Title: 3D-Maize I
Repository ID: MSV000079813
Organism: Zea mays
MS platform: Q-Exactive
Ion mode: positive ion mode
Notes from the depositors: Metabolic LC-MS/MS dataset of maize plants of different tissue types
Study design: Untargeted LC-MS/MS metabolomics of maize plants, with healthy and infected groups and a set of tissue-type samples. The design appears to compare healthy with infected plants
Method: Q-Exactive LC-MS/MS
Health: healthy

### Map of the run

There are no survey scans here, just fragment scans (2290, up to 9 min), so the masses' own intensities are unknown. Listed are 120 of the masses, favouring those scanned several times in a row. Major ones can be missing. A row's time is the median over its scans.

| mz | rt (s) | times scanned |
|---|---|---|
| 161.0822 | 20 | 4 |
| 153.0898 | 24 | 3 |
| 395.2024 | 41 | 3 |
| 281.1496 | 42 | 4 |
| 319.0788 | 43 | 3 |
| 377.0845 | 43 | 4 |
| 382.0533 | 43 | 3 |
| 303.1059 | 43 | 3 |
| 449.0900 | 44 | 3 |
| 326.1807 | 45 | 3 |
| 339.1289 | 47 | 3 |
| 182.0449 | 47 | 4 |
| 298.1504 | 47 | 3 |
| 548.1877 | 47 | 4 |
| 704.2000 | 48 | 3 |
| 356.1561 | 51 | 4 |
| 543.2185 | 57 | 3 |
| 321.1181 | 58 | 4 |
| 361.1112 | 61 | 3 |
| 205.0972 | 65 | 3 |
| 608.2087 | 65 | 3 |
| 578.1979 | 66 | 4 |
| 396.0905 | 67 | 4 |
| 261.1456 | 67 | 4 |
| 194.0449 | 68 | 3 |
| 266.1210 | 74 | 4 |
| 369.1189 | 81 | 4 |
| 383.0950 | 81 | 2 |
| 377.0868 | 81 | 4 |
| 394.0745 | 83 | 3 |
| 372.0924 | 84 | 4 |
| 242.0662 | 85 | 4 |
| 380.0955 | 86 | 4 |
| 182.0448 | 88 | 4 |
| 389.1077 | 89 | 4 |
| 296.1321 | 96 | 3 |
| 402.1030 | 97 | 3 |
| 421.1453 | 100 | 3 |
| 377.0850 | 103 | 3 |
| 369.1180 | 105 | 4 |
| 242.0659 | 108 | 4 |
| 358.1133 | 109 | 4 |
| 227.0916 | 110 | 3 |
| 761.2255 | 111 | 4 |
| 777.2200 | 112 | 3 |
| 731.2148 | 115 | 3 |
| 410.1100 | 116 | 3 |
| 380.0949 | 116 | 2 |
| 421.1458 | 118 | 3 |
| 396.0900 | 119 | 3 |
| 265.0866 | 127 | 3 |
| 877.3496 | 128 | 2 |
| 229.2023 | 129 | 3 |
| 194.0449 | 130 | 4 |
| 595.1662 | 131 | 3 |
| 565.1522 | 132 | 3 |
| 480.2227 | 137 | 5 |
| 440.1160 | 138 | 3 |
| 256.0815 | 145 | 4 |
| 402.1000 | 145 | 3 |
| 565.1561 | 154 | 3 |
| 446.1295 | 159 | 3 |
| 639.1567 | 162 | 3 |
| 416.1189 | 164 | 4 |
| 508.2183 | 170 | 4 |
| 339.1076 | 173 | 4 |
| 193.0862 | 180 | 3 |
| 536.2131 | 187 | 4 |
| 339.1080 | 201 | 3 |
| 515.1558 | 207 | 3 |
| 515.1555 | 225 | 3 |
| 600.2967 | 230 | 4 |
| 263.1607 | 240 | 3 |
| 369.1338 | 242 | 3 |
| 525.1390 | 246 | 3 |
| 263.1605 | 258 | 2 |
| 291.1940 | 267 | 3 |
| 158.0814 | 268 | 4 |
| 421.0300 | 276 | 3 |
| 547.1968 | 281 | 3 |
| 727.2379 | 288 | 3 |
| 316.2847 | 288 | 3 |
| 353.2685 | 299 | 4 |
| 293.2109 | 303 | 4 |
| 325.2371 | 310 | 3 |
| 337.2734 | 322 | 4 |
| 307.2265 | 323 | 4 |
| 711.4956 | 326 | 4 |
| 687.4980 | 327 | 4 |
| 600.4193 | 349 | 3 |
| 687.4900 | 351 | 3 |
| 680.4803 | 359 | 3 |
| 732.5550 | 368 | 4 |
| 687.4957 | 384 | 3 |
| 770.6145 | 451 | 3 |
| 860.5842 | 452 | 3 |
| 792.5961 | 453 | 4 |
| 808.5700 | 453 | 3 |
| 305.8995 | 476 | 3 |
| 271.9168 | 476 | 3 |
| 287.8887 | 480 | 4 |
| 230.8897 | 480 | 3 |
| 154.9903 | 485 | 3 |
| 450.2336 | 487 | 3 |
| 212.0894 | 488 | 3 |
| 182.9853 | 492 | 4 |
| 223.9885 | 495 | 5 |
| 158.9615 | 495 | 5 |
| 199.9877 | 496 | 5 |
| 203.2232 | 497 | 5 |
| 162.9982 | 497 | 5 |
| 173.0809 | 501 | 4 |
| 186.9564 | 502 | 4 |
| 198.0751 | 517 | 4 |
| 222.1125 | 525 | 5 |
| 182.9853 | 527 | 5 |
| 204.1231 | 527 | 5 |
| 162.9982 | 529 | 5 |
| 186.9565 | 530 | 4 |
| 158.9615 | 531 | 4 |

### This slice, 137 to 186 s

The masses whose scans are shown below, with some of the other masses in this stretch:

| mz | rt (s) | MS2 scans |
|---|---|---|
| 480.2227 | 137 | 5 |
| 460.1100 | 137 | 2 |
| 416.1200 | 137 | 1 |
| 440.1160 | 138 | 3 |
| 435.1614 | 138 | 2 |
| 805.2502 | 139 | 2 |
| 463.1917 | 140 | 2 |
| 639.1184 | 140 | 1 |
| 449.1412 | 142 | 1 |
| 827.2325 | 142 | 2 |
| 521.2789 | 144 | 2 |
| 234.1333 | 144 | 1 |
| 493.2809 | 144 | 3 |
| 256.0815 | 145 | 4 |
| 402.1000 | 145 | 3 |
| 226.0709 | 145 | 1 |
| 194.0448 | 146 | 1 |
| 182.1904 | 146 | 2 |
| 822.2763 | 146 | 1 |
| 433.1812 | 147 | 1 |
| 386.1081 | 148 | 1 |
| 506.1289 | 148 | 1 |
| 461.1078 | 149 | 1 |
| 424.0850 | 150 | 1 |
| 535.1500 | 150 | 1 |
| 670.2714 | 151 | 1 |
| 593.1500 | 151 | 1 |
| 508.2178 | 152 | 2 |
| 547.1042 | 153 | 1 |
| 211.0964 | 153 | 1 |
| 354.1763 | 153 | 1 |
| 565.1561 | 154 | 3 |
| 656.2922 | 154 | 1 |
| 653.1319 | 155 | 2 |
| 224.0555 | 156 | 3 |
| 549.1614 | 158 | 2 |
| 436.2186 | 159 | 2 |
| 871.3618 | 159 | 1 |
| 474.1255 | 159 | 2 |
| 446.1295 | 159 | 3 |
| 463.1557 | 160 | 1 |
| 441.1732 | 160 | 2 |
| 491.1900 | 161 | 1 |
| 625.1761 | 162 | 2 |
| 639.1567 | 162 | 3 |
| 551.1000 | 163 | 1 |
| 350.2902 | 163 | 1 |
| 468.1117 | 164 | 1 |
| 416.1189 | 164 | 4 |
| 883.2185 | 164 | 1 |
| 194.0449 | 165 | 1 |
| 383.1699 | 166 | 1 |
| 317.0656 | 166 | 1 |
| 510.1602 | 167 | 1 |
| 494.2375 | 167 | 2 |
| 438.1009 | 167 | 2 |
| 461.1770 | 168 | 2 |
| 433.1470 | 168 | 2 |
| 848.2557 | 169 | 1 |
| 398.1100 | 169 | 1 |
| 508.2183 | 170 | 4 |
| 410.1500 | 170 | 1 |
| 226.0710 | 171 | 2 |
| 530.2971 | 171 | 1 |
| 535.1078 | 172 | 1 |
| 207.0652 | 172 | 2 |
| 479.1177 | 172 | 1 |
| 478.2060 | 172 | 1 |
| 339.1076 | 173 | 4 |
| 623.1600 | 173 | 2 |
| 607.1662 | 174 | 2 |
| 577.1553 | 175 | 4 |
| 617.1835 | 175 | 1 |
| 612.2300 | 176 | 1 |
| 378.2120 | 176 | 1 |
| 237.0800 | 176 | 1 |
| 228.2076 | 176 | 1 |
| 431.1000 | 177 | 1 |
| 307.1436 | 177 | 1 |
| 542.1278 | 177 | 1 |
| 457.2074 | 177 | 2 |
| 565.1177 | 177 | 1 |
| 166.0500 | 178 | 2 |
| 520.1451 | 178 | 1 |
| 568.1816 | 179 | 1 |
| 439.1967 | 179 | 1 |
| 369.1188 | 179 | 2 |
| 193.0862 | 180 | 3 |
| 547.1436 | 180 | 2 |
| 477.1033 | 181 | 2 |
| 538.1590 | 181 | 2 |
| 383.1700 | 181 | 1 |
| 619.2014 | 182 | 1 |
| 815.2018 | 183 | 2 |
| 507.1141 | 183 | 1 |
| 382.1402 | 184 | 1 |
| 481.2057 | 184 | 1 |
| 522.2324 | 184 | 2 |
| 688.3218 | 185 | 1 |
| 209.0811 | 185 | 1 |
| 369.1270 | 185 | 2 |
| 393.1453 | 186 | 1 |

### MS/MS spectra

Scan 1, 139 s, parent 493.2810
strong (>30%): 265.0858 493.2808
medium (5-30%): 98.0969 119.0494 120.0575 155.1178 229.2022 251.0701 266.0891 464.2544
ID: Assigned ions: 265.0858 C17H13O3+, 251.0701 C16H11O3+, 229.2022 C11H25N4O+, 155.1178 C8H15N2O+. Tentatively O=C1C2c3cc(ccc3OC2c2ccc(O)cc2)C2CC(O)=NCCCN1CCCCNCCCN2 or a related isomer (C28H36N4O4, [M+H]+). Class: 2-arylbenzofuran flavonoids.
Chance of each structure for C28H36N4O4 [M+H]+: O=C1C2c3cc(ccc3OC2c2ccc(O)cc2)C2CC(O)=NCCCN1CCCCNCCCN2: 35%; O=C1CC2NCCCNCCCCN(CCCN1)C(=O)C=Cc1ccc(O)c(c1)Oc1ccc2cc1: 12%; O=C1CC2NCCCNCCCCN(CCCN1)C(=O)C1c3c(cccc32)OC1c1ccc(O)cc1: 11%; O=C1CC2NCCCCNCCCN(CCCN1)C(=O)C1c3cc2ccc3OC1c1ccc(O)cc1: 6%; other: 36%

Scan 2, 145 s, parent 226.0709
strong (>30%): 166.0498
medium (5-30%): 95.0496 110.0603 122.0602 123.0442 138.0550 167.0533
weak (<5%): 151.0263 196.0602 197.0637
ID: Neutral losses: C2H4O2 to 166.0498. Tentatively HDMBOA, COc1ccc2c(c1)OC(O)C(=O)N2OC (C10H11NO5, [M+H]+).
Chance of each structure for C10H11NO5 [M+H]+: HDMBOA, COc1ccc2c(c1)OC(O)C(=O)N2OC: 66%; 4-hydroxy-2,7-dimethoxy-1,4-benzoxazin-3-one, COc1ccc2c(c1)OC(OC)C(=O)N2O: 4%; COC(=O)C(=O)Nc1cc(OC)ccc1O (in silico): 3%; other: 27%

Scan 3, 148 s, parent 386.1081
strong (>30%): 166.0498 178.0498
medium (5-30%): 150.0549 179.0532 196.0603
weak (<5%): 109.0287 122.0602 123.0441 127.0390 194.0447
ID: Assigned product ions: 178.0498 C9H8NO3+, 166.0498 C8H8NO3+. Composition C16H20NO10+; not identified further.

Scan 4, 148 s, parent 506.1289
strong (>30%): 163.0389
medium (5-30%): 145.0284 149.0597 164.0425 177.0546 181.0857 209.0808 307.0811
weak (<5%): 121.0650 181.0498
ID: Tentative composition C23H24NO12+.
Chance of each structure for C23H20O12 [M+NH4]+: COc1cc(C=CC(=O)OC(C(=O)O)C(OC(=O)C=Cc2ccc(O)c(O)c2)C(=O)O)ccc1O: 17%; COC(=O)C(OC(=O)C=Cc1ccc(O)c(O)c1)C(OC(=O)C=Cc1ccc(O)c(O)c1)C(=O)O: 6%; other: 77%

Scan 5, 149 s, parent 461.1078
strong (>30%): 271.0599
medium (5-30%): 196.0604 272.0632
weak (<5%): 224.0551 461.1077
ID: Tentative composition C22H21O11+.
Chance of each structure for C22H20O11 [M+H]+: Apigenin 7-O-methylglucuronide, COC(=O)C1OC(Oc2cc(O)c3c(=O)cc(-c4ccc(O)cc4)oc3c2)C(O)C(O)C1O: 42%; Baicalin methyl ester, COC(=O)C1OC(Oc2cc3oc(-c4ccccc4)cc(=O)c3c(O)c2O)C(O)C(O)C1O: 13%; other: 45%

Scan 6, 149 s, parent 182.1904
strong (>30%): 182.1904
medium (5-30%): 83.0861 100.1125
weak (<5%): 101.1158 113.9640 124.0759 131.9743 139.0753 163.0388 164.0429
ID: Fragments: 100.1125 C6H14N+, 83.0861 C6H11+. Composition C12H24N+; not identified further.

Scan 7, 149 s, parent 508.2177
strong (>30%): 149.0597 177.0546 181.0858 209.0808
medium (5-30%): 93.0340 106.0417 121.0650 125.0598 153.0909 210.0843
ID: Likely formula C25H30O10 ([M+NH4]+, ion C25H34NO10+).

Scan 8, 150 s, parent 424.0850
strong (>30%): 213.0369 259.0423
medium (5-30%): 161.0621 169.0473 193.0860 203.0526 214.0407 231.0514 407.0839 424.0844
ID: Likely formula C16H19NO11 ([M+Na]+, ion C16H19NNaO11+). Another ion of the same compound would help confirm this.

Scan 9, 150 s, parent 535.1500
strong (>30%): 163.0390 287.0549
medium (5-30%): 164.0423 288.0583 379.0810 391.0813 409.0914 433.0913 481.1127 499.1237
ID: No formula scored well. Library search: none.

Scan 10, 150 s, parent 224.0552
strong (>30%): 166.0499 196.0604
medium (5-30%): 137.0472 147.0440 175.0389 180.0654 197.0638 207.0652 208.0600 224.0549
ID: Composition C10H10NO5+; not identified further.

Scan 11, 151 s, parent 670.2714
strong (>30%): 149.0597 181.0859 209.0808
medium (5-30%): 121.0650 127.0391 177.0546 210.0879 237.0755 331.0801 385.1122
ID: Likely formula C31H40O15 ([M+NH4]+, ion C31H44NO15+).

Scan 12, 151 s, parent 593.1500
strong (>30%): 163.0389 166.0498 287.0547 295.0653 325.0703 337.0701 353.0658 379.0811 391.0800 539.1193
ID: Likely formula C27H28O15 ([M+H]+, ion C27H29O15+).

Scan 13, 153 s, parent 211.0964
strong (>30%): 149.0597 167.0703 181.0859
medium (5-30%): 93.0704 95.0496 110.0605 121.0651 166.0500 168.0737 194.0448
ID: Assigned product ions: 181.0859 C10H13O3+, 167.0703 C9H11O3+, 149.0597 C9H9O2+. Composition C11H15O4+; not identified further.

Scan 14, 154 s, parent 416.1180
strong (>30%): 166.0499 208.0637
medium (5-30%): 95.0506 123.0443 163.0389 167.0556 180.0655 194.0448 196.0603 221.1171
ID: Likely formula C17H21NO11 ([M+H]+, ion C17H22NO11+).

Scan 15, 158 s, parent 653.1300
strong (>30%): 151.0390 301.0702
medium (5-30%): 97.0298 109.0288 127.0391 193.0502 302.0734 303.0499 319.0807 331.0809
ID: By mass alone: 127.0391 C6H7O3+, 109.0288 C6H5O2+. No formula scored well. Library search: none.

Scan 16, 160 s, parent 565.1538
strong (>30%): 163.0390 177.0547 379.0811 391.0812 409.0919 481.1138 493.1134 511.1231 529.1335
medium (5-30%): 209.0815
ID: Neutral losses: 2 H2O to 529.1335, 3 H2O to 511.1231. Peaks explained: 511.1231 C26H23O11+, 163.0390 C9H7O3+. Likely O=c1cc(-c2ccc(O)cc2)oc2c(C3OC(CO)C(O)C(O)C3O)c(O)c(C3OC(CO)C(O)C3O)c(O)c12 or a close isomer (C26H28O14, [M+H]+).

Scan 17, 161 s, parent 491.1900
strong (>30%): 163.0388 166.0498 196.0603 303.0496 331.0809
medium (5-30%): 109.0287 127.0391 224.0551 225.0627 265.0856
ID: Tentative composition C25H31O10+. Another ion of the same compound would help confirm this.

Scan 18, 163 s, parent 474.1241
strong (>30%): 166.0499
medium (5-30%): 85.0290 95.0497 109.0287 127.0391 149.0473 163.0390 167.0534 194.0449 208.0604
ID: Composition C19H24NO13+; not identified further. Class: Organooxygen compounds.

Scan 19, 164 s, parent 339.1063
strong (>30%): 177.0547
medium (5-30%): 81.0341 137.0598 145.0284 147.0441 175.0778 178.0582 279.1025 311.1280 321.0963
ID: Composition C16H19O8+; not identified further.

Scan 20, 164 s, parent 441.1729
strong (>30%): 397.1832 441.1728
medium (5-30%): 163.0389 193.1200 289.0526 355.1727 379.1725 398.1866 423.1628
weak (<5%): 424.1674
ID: Assigned ions: 423.1628 C19H28NaO9+, 397.1832 C18H30NaO8+, 379.1725 C18H28NaO7+, 355.1727 C16H28NaO7+, 193.1200 C10H18NaO2+, 163.0389 C9H7O3+. Likely formula C19H30O10 ([M+Na]+, ion C19H30NaO10+).
Chance of each structure for C19H30O10 [M+Na]+: CC(C)C1=CC(OC2OC(COC(=O)CC(=O)O)C(O)C(O)C2O)C(C)(O)CC1: 12%; C=CC(C)(O)CCC=C(C)COC1OC(COC(=O)CC(=O)O)C(O)C(O)C1O (in silico): 8%; other: 80%

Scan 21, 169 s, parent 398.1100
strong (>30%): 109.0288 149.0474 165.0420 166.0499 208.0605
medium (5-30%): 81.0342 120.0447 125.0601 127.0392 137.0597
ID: By mass alone: 127.0392 C6H7O3+, 125.0601 C7H9O2+, 109.0288 C6H5O2+, 81.0342 C5H5O+. No formula scored well. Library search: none.

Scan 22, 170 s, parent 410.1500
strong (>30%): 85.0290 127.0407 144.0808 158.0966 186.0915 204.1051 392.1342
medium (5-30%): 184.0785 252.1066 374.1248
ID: By mass alone: 158.0966 C11H12N+, 144.0808 C10H10N+, 85.0290 C4H5O2+. No formula scored well. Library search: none.

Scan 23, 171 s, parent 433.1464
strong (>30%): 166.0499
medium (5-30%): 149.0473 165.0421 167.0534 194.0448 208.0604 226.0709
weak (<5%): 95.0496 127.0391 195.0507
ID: This mass peaks at the same time as that of scan 14, and the two masses fit one molecule, C17H21NO11, as [M+H]+ there and [M+NH4]+ here. That would make the ion C17H25N2O11+.

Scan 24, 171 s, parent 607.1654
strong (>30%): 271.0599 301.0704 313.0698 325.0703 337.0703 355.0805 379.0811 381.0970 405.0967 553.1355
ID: Neutral losses: 3 H2O to 553.1355. Likely formula C28H30O15 ([M+H]+, ion C28H31O15+). A better scan would help confirm this.

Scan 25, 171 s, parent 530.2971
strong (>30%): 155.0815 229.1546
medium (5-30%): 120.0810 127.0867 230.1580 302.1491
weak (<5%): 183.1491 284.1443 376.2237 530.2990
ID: Likely formula C27H39N5O6 ([M+H]+, ion C27H40N5O6+). Class: Polypeptides.
Chance of each structure for C27H39N5O6 [M+H]+: CCC(C)C(NC(=O)C1CCCN1C(=O)C(Cc1ccccc1)NC(=O)C1CCCN1C(=O)CN)C(=O)O: 49%; CC(C)CC(NC(=O)C1CCCN1C(=O)C(Cc1ccccc1)NC(=O)C1CCCN1C(=O)CN)C(=O)O: 21%; other: 30%

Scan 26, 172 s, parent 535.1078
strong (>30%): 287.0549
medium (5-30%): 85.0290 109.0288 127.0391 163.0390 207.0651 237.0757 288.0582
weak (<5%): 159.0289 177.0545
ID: Tentatively UNII-Y21Y84KXUM, O=C(O)CC(=O)OCC1OC(Oc2c(-c3ccc(O)cc3)oc3cc(O)cc(O)c3c2=O)C(O)C(O)C1O or a related isomer (C24H22O14, [M+H]+).

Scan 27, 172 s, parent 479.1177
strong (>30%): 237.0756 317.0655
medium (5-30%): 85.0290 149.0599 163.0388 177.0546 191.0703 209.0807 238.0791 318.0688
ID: Composition C22H23O12+; not identified further.

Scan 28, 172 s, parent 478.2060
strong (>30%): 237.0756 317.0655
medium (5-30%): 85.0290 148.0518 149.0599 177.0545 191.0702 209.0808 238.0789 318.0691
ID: By mass alone: 85.0290 C4H5O2+. Tentative formulas, best first: C24H32NO9+, score 0.14. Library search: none.

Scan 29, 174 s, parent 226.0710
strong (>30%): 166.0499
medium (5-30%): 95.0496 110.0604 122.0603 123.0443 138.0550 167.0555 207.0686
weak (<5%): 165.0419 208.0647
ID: Neutral losses: C2H4O2 to 166.0499. Fragments: 166.0499 C8H8NO3+, 110.0604 C6H8NO+, 95.0496 C6H7O+. Tentatively HDMBOA, COc1ccc2c(c1)OC(O)C(=O)N2OC (C10H11NO5, [M+H]+).
Chance of each structure for C10H11NO5 [M+H]+: HDMBOA, COc1ccc2c(c1)OC(O)C(=O)N2OC: 65%; 4-hydroxy-2,7-dimethoxy-1,4-benzoxazin-3-one, COc1ccc2c(c1)OC(OC)C(=O)N2O: 4%; COC(=O)C(=O)Nc1cc(OC)ccc1O (in silico): 3%; other: 28%

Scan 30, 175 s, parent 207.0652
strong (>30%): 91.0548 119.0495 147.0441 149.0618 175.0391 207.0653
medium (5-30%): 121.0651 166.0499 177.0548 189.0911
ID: Composition C11H11O4+; not identified further.

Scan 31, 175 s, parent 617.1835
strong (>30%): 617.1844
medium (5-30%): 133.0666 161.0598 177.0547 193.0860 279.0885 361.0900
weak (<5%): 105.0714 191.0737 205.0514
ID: Likely formula C28H34O14 ([M+Na]+, ion C28H34NaO14+). Another ion of the same compound would help confirm this.

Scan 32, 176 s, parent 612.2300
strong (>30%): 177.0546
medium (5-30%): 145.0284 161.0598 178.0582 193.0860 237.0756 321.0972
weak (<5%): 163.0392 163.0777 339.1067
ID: Elutes with scan 31, and together they fit one molecule, C28H34O14, as [M+Na]+ there and [M+NH4]+ here. That would make the ion C28H38NO14+.

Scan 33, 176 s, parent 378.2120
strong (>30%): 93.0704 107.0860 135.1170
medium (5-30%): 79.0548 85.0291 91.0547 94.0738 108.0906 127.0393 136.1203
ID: Likely formula C17H28O8 ([M+NH4]+, ion C17H32NO8+).

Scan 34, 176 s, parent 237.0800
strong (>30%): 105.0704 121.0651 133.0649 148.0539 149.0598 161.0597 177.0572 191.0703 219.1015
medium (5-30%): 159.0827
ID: By mass alone: 121.0651 C8H9O+, 105.0704 C8H9+. No formula scored well. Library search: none.

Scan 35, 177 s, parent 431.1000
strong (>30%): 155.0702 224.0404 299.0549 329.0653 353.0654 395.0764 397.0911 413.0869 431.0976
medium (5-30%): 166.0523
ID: Tentative composition C21H20ClN2O6+.

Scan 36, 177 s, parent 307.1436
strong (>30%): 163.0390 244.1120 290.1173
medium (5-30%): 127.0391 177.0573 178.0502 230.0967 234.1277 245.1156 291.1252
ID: Neutral losses: NH3 to 290.1173. By mass alone: 127.0391 C6H7O3+. No formula scored well. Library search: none.

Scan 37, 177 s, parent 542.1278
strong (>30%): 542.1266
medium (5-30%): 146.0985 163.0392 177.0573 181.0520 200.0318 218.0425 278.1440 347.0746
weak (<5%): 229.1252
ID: Tentative composition C24H25NNaO12+. Another ion of the same compound would help confirm this.

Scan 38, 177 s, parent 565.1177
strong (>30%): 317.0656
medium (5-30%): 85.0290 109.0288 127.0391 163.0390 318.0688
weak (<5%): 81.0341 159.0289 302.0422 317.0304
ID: Tentatively COc1c(-c2ccc(O)c(O)c2)oc2cc(OC3OC(COC(=O)CC(=O)O)C(O)C(O)C3O)cc(O)c2c1=O or a related isomer (C25H24O15, [M+H]+).

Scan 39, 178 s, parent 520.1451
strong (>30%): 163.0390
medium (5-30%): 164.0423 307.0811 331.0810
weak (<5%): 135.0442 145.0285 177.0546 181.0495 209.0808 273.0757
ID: Tentative composition C24H26NO12+.

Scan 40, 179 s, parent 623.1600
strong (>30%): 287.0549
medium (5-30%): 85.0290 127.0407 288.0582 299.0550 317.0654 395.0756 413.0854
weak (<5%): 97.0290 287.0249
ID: Likely formula C28H30O16 ([M+H]+, ion C28H31O16+).

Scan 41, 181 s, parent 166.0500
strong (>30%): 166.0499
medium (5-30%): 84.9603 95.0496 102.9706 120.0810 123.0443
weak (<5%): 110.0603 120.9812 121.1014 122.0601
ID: Neutral losses: HNCO to 123.0443, CO2 to 122.0601. Composition C8H8NO3+; not identified further. A better scan would help confirm this.

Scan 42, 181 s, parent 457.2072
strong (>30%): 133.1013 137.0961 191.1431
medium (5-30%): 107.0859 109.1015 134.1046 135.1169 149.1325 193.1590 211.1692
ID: Neutral losses: C12H20O10 to 133.1013. Peaks explained: 191.1431 C13H19O+, 137.0961 C9H13O+, 135.1169 C10H15+, 133.1013 C10H13+. Tentative composition C22H33O10+.
Chance of each structure for C22H32O10 [M+H]+: CC1=CC(=O)CC(C)(C)C1C=CC(C)OC1OC(COC(=O)CC(=O)O)C(O)C(O)C1O (in silico): 18%; other: 82%

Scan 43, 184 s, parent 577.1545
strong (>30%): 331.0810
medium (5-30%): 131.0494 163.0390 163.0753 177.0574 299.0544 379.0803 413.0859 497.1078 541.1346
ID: Assigned ions: 541.1346 C27H25O12+, 497.1078 C25H21O11+, 331.0810 C17H15O7+, 163.0753 C10H11O2+, 163.0390 C9H7O3+, 131.0494 C9H7O+. Tentative composition C27H29O14+.

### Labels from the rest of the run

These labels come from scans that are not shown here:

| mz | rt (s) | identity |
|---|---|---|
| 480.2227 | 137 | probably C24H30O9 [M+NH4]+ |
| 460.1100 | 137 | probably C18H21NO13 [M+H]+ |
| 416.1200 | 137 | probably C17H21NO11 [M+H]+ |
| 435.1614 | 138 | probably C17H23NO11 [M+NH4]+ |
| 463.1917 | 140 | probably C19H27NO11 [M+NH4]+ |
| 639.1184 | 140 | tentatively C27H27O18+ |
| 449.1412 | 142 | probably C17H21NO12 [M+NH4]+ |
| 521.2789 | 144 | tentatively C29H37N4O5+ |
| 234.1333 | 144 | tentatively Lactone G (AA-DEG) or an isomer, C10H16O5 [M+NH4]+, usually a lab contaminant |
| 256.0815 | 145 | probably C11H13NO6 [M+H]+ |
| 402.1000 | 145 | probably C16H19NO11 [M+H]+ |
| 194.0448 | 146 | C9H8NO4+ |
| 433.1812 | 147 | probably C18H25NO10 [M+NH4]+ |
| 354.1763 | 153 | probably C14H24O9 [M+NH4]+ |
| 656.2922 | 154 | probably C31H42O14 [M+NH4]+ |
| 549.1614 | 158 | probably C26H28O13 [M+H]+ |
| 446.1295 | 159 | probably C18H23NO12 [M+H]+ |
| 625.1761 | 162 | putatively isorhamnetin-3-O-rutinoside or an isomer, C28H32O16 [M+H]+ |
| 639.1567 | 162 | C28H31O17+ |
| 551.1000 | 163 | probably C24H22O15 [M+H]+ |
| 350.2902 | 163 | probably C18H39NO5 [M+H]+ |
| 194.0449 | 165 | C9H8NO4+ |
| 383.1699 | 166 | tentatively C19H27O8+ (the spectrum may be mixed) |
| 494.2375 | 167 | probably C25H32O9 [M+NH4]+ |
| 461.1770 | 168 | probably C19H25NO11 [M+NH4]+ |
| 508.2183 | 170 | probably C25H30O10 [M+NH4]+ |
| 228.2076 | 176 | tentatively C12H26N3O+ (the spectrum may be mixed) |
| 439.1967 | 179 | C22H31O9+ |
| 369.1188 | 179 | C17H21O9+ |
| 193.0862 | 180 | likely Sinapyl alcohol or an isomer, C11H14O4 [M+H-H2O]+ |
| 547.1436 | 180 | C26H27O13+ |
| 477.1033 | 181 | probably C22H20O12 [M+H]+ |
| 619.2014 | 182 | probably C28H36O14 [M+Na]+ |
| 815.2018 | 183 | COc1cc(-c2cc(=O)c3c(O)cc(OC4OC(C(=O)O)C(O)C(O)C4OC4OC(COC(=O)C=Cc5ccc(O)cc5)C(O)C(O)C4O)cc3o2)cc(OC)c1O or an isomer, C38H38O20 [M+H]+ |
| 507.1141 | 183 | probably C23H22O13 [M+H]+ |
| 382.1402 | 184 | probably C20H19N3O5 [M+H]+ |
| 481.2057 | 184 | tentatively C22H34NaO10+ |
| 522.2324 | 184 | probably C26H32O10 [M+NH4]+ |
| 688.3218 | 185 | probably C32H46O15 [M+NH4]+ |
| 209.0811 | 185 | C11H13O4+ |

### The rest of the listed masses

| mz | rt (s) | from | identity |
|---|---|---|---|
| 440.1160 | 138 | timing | probably [M+Na]+ of the molecule that gives 435.1614 (C17H23NO11) |
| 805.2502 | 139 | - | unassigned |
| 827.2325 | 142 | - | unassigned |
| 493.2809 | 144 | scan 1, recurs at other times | tentatively O=C1C2c3cc(ccc3OC2c2ccc(O)cc2)C2CC(O)=NCCCN1CCCCNCCCN2 or an isomer, C28H36N4O4 [M+H]+ (perhaps background, or a peak's tail) |
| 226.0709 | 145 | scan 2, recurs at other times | tentatively HDMBOA, C10H11NO5 [M+H]+ (perhaps background, or a peak's tail) |
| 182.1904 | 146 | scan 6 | C12H24N+ |
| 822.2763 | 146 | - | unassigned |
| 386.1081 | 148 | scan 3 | C16H20NO10+ |
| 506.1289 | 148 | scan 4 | tentatively C23H24NO12+ |
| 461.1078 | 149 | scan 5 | tentatively C22H21O11+ |
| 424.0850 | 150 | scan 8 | probably C16H19NO11 [M+Na]+ |
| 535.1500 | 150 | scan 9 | unassigned |
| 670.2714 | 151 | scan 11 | probably C31H40O15 [M+NH4]+ |
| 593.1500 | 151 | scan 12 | probably C27H28O15 [M+H]+ |
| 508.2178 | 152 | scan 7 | probably C25H30O10 [M+NH4]+ |
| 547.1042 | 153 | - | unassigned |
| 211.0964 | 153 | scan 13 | C11H15O4+ |
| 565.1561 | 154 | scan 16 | likely O=c1cc(-c2ccc(O)cc2)oc2c(C3OC(CO)C(O)C(O)C3O)c(O)c(C3OC(CO)C(O)C3O)c(O)c12 or an isomer, C26H28O14 [M+H]+ |
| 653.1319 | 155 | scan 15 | unassigned |
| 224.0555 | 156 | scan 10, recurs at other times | C10H10NO5+ (perhaps background, or a peak's tail) |
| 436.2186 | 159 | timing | probably [M+NH4]+ of the molecule that gives 441.1732 (C19H30O10) |
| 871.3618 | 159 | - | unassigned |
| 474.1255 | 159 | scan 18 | C19H24NO13+ |
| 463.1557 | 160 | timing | probably [M+2Na-H]+ of the molecule that gives 441.1732 (C19H30O10) |
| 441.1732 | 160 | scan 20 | probably C19H30O10 [M+Na]+ |
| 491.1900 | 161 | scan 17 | tentatively C25H31O10+ |
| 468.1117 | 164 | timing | probably [M+Na]+ of the molecule that gives 446.1295 (C18H23NO12) |
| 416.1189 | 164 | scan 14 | probably C17H21NO11 [M+H]+ |
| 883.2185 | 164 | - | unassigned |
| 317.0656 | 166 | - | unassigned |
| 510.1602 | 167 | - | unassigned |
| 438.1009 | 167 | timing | probably [M+Na]+ of the molecule that gives 416.1189 (C17H21NO11) |
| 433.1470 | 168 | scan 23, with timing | probably [M+NH4]+ of the molecule that gives 416.1189 (C17H21NO11) |
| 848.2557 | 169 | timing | probably [2M+NH4]+ of the molecule that gives 416.1189 (C17H21NO11) |
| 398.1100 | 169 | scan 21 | unassigned |
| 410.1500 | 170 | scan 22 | unassigned |
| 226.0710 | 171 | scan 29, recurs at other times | tentatively HDMBOA, C10H11NO5 [M+H]+ (perhaps background, or a peak's tail) |
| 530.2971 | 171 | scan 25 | probably C27H39N5O6 [M+H]+ |
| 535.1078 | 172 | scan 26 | tentatively UNII-Y21Y84KXUM or an isomer, C24H22O14 [M+H]+ |
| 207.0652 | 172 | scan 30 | C11H11O4+ |
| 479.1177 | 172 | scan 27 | C22H23O12+ |
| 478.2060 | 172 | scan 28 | unassigned |
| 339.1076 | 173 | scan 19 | C16H19O8+ |
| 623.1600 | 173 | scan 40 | probably C28H30O16 [M+H]+ |
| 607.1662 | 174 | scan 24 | probably C28H30O15 [M+H]+ |
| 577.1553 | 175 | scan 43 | tentatively C27H29O14+ |
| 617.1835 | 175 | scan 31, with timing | probably [M+Na]+ of the molecule that gives 612.2300 (C28H34O14) |
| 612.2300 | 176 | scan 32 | probably C28H34O14 [M+NH4]+ |
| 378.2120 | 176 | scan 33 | probably C17H28O8 [M+NH4]+ |
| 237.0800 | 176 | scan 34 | unassigned |
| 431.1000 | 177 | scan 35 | tentatively C21H20ClN2O6+ |
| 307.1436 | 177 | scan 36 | unassigned |
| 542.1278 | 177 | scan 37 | tentatively C24H25NNaO12+ |
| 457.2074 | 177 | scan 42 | tentatively C22H33O10+ |
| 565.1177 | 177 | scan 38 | tentatively COc1c(-c2ccc(O)c(O)c2)oc2cc(OC3OC(COC(=O)CC(=O)O)C(O)C(O)C3O)cc(O)c2c1=O or an isomer, C25H24O15 [M+H]+ |
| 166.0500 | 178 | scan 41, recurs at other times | probably C8H8NO3+ (perhaps background, or a peak's tail) |
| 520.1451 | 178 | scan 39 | tentatively C24H26NO12+ |
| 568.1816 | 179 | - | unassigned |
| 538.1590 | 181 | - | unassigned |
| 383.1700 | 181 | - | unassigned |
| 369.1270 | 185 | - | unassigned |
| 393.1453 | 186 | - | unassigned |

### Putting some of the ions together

- At 138 s, 2 masses probably come from one molecule, C17H23NO11: 435.1614 [M+NH4]+ and 440.1160 [M+Na]+.
- At 159 s, 2 masses probably come from one molecule, C18H23NO12: 446.1295 [M+H]+ and 468.1117 [M+Na]+.
- At 160 s, 3 masses probably come from one molecule, C19H30O10: 441.1732 [M+Na]+, 436.2186 [M+NH4]+ and 463.1557 [M+2Na-H]+.
- At 164 s, 4 masses probably come from one molecule, C17H21NO11: 416.1189 [M+H]+, 438.1009 [M+Na]+, 433.1470 [M+NH4]+ and 848.2557 [2M+NH4]+.
- At 176 s, 2 masses probably come from one molecule, C28H34O14: 612.2300 [M+NH4]+ and 617.1835 [M+Na]+.